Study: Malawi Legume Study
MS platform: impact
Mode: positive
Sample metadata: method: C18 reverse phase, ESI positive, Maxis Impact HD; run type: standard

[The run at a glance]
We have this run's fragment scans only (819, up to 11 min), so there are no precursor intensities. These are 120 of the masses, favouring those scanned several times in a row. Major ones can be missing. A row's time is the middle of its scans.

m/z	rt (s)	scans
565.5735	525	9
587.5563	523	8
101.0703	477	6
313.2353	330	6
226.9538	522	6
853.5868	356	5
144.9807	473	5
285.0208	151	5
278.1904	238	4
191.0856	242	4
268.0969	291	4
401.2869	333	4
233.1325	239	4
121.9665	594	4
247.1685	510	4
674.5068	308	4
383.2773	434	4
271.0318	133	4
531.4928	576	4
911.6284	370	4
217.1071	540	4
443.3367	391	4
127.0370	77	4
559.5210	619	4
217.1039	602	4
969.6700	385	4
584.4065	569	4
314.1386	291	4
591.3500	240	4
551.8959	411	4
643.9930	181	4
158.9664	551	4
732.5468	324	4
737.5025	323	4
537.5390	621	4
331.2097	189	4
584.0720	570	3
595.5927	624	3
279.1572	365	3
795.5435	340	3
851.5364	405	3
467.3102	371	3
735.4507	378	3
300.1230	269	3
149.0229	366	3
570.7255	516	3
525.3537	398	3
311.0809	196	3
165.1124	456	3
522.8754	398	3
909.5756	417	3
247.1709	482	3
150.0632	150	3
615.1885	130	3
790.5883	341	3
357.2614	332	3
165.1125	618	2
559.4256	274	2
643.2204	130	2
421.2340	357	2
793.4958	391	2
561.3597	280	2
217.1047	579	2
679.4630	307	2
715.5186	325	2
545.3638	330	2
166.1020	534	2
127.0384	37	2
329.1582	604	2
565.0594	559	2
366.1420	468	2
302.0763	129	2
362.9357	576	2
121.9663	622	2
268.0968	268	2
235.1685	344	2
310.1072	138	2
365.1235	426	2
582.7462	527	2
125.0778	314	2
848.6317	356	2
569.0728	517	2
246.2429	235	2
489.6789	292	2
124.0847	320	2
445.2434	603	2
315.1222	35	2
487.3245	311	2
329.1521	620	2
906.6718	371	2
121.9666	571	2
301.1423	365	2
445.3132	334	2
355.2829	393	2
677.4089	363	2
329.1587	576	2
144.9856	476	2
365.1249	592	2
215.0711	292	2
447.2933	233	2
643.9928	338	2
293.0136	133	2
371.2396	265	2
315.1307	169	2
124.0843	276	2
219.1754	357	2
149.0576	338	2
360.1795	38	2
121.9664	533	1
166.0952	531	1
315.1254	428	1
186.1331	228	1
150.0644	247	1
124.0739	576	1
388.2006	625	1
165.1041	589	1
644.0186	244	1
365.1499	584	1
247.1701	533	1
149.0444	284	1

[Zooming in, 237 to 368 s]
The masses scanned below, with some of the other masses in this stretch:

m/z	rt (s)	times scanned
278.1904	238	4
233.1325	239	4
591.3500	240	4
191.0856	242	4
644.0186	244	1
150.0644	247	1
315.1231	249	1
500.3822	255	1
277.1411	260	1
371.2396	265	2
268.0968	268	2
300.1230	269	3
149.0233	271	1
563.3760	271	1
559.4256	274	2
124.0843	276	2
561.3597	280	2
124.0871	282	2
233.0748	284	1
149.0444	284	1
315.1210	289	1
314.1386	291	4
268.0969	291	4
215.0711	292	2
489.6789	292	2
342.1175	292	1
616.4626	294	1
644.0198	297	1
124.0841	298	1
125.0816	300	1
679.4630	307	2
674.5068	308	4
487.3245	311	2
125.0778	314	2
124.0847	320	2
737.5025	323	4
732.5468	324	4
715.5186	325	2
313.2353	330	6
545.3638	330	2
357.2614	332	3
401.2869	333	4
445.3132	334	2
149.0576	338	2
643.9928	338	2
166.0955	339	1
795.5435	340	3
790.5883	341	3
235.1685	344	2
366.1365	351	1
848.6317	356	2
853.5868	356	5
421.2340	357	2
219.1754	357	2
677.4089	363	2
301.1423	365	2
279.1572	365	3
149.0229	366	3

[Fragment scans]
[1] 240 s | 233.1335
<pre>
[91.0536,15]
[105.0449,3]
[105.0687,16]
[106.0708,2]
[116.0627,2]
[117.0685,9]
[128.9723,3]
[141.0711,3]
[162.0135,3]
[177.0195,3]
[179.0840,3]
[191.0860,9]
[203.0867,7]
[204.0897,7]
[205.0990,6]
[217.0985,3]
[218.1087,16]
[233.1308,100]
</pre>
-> Composition C18H17+; not identified further. Confidence 0.98. Class: Dibenzocycloheptenes. This scan alone may not settle the call.
Fragment ions:
- 233.1308 = C18H17+ precursor
- 203.0867 = C16H11+
- 191.0860 = C15H11+
- 141.0711 = C11H9+
- 105.0687 = C8H9+
- 91.0536 = C7H7+

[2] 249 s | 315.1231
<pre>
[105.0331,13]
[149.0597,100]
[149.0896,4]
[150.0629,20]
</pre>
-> Likely Diethylene glycol dibenzoate, O=C(OCCOCCOC(=O)c1ccccc1)c1ccccc1 (C18H18O5, [M+H]+). This scan alone may not settle the call. Confidence 0.83.
Candidates for C18H18O5 [M+H]+, with the chance of each:
- Diethylene glycol dibenzoate, O=C(OCCOCCOC(=O)c1ccccc1)c1ccccc1 (0.83)
- other (0.17)
Fragment ions:
- 149.0597 = C9H9O2+ (*CCOC(=O)c1ccccc1)
- 105.0331 = C7H5O+ benzoyl

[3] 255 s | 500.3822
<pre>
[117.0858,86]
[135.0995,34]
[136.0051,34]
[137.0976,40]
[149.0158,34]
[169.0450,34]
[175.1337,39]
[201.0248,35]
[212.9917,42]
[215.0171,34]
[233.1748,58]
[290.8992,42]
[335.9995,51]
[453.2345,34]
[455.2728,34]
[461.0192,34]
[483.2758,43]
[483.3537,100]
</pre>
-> Tentative composition C24H54NO9+. This scan alone may not settle the call. Some main peaks are unassigned, so the spectrum may be mixed.

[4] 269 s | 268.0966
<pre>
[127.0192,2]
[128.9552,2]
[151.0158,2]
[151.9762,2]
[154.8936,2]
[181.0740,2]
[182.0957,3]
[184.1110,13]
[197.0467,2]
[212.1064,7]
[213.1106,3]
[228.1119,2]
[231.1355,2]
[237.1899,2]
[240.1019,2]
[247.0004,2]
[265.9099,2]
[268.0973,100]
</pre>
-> Tentative composition C16H14NO3+.

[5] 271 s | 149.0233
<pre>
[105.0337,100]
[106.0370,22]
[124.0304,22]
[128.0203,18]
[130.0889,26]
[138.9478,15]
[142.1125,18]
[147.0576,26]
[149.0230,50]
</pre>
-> Tentative composition C8H5O3+.

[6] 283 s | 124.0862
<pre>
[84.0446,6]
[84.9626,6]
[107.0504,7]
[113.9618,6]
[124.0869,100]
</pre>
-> Tentative composition C6H10N3+. This scan alone may not settle the call.

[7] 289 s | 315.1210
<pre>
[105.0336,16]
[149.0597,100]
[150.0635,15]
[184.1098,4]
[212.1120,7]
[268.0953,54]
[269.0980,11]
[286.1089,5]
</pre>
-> Tentatively Diethylene glycol dibenzoate, O=C(OCCOCCOC(=O)c1ccccc1)c1ccccc1 (C18H18O5, [M+H]+). Confidence 0.63.
Candidates for C18H18O5 [M+H]+, with the chance of each:
- Diethylene glycol dibenzoate, O=C(OCCOCCOC(=O)c1ccccc1)c1ccccc1 (0.63)
- other (0.37)
Fragment ions:
- 149.0597 = C9H9O2+
- 105.0336 = C7H5O+

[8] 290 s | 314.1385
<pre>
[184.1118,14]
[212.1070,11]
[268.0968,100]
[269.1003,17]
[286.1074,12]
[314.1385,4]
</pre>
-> Likely Coumarin 314, CCOC(=O)c1cc2cc3c4c(c2oc1=O)CCCN4CCC3 (C18H19NO4, [M+H]+). Confidence 0.89. Class: Coumarins and derivatives.
Candidates for C18H19NO4 [M+H]+, with the chance of each:
- Coumarin 314, CCOC(=O)c1cc2cc3c4c(c2oc1=O)CCCN4CCC3 (0.89)
- other (0.11)
Fragment ions:
- 314.1385 = C18H20NO4+ precursor
- 286.1074 = C16H16NO4+
- 268.0968 = C16H14NO3+
- 212.1070 = C14H14NO+
- 184.1118 = C13H14N+

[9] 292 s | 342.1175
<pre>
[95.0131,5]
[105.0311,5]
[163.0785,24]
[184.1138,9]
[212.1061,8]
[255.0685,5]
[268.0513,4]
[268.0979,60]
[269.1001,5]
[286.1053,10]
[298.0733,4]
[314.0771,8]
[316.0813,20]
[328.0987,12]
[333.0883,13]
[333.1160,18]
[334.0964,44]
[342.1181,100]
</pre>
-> Fragments with one fitting formula: 95.0131 C5H3O2+.

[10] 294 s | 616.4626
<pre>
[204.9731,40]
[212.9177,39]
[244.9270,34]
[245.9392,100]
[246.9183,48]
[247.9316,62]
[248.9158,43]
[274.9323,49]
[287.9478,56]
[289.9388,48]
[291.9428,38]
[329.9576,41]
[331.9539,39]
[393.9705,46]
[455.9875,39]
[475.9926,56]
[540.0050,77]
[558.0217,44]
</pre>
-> Tentative composition C30H66NO11+. This scan alone may not settle the call. Some main peaks are unassigned, so the spectrum may be mixed.

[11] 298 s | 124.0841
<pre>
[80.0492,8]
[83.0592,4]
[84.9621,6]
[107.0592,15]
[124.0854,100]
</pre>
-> Ion C4H11N3Na+, likely [M+Na]+ of C4H11N3; structure open. This scan alone may not settle the call. Confidence 0.78.
Fragment ions:
- 124.0854 = C4H11N3Na+ precursor
- 107.0592 = C4H8N2Na+

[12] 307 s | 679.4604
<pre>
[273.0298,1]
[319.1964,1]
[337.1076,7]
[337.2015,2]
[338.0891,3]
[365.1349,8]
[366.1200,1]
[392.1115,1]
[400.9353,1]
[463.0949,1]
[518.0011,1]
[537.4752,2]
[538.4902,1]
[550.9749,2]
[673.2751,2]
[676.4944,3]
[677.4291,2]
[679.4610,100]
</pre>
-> Tentative composition C33H68NaO12+. This ion alone may not settle the call.

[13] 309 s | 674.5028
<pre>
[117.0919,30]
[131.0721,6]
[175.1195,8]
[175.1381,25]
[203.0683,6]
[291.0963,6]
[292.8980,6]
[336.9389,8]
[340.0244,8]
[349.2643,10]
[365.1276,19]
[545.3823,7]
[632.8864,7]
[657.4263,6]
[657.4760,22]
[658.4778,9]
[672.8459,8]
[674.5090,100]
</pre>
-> Tentative composition C33H72NO12+. This scan alone may not settle the call.

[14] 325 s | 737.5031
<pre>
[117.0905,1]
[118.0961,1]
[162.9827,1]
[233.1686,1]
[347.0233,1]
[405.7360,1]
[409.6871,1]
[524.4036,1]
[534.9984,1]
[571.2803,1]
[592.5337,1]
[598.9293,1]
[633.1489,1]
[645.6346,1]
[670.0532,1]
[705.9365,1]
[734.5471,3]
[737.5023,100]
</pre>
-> Composition C36H74NaO13+; not identified further. This ion alone may not settle the call.

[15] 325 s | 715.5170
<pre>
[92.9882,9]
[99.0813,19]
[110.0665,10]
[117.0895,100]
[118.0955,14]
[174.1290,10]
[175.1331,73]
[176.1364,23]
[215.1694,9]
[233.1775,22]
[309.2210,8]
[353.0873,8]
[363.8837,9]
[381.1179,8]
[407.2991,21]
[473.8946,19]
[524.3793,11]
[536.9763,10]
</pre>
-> Tentative composition C36H75O13+.

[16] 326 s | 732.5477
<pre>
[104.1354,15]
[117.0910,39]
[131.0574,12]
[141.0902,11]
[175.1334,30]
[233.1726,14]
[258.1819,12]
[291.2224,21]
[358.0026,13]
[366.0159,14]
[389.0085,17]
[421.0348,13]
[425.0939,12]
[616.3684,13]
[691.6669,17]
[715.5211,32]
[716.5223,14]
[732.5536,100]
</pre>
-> Tentative composition C36H78NO13+.

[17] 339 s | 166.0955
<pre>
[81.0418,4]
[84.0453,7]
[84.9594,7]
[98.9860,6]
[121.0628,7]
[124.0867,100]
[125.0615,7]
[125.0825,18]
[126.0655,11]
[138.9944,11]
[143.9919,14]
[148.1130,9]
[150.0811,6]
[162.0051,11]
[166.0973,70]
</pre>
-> Fragments with one fitting formula: 84.0453 C4H6NO+.

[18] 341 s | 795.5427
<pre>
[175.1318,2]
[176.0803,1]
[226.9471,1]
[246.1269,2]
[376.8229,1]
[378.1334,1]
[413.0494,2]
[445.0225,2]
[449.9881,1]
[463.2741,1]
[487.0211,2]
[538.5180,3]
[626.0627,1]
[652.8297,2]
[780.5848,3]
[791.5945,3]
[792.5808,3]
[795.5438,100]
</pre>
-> Tentative composition C39H80NaO14+. This ion alone may not settle the call.

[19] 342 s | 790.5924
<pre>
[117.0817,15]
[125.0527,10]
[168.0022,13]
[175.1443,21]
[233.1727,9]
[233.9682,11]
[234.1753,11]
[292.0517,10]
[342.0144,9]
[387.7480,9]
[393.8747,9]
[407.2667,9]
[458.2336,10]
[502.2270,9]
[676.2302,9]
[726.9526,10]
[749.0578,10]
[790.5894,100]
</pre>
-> Tentative composition C39H84NO14+. This ion alone may not settle the call.

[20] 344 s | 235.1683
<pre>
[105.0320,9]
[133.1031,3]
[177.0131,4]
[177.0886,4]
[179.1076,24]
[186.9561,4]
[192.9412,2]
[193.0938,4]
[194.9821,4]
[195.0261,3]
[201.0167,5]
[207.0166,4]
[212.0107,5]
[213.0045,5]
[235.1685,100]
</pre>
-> Composition C15H23O2+; not identified further. This scan alone may not settle the call.

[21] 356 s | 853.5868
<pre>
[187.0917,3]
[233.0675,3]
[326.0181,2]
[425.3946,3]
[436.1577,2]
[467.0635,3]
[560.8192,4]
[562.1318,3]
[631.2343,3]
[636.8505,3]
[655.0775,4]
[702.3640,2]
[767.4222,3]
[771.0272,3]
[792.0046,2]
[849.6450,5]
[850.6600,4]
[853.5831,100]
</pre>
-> Composition C42H86NaO15+; not identified further. This ion alone may not settle the call.

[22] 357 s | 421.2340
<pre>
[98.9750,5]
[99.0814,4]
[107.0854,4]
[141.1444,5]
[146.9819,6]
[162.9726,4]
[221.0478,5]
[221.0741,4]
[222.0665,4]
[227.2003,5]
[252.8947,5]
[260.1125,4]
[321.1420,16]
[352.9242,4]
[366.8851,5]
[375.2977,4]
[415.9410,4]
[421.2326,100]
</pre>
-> Tentatively Tri(butoxyethyl)phosphate, CCCCOCCOP(=O)(OCCOCCCC)OCCOCCCC (C18H39O7P, [M+Na]+).

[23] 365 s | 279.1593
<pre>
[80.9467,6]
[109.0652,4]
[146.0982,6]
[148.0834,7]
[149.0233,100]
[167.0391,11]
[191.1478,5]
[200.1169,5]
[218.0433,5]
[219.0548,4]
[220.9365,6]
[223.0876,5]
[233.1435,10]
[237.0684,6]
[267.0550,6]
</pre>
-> Ion C16H23O4+, likely [M+H]+ of C16H22O4; structure open. Confidence 0.83. Class: Benzene and substituted derivatives.
Fragment ions:
- 149.0233 = C8H5O3+
- 109.0652 = C7H9O+

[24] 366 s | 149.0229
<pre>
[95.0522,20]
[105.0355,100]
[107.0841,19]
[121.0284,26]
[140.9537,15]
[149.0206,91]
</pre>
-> Tentative composition C8H5O3+.

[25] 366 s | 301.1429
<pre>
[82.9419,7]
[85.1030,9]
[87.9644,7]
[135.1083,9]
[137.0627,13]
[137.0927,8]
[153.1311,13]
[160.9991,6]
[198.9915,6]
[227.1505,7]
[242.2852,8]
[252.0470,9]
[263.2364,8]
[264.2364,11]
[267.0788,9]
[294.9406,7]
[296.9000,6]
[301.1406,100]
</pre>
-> Tentative composition C16H22NaO4+. This scan alone may not settle the call.

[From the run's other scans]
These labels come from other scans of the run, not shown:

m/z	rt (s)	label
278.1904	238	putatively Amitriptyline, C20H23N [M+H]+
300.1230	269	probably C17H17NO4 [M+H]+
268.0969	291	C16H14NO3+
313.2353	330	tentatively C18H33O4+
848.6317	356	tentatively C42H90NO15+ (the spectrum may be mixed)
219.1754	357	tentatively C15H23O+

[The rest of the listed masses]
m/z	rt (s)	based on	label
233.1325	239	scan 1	probably C18H17+
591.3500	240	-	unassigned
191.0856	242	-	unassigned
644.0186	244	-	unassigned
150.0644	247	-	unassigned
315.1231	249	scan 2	likely Diethylene glycol dibenzoate, C18H18O5 [M+H]+, usually a lab contaminant
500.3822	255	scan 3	tentatively C24H54NO9+ (the spectrum may be mixed)
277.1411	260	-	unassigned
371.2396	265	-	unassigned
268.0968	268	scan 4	tentatively C16H14NO3+
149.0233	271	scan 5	tentatively C8H5O3+
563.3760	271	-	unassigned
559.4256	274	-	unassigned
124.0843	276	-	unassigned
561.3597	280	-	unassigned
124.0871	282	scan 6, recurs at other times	tentatively C6H10N3+ (perhaps background, or a peak's tail)
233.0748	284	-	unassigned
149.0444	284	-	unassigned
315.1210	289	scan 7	tentatively Diethylene glycol dibenzoate, C18H18O5 [M+H]+, usually a lab contaminant
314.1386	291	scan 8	likely Coumarin 314, C18H19NO4 [M+H]+, usually a lab contaminant
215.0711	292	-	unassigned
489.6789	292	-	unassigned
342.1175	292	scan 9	unassigned
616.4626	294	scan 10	tentatively C30H66NO11+ (the spectrum may be mixed)
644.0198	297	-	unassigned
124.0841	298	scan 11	probably C4H11N3 [M+Na]+
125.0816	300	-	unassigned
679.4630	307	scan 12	tentatively C33H68NaO12+
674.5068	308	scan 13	tentatively C33H72NO12+
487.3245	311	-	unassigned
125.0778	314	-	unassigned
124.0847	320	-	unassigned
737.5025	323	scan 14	probably C36H74NaO13+
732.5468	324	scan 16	tentatively C36H78NO13+
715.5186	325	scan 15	tentatively C36H75O13+
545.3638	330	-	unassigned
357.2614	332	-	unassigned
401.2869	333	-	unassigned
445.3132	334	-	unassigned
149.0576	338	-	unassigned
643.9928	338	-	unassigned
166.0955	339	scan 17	unassigned
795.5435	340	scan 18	tentatively C39H80NaO14+
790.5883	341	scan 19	tentatively C39H84NO14+
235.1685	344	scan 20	probably C15H23O2+
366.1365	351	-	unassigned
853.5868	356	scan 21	probably C42H86NaO15+
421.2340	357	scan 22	tentatively Tri(butoxyethyl)phosphate, C18H39O7P [M+Na]+, usually a lab contaminant
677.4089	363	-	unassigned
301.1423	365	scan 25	tentatively C16H22NaO4+
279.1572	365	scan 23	probably C16H22O4 [M+H]+
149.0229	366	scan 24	tentatively C8H5O3+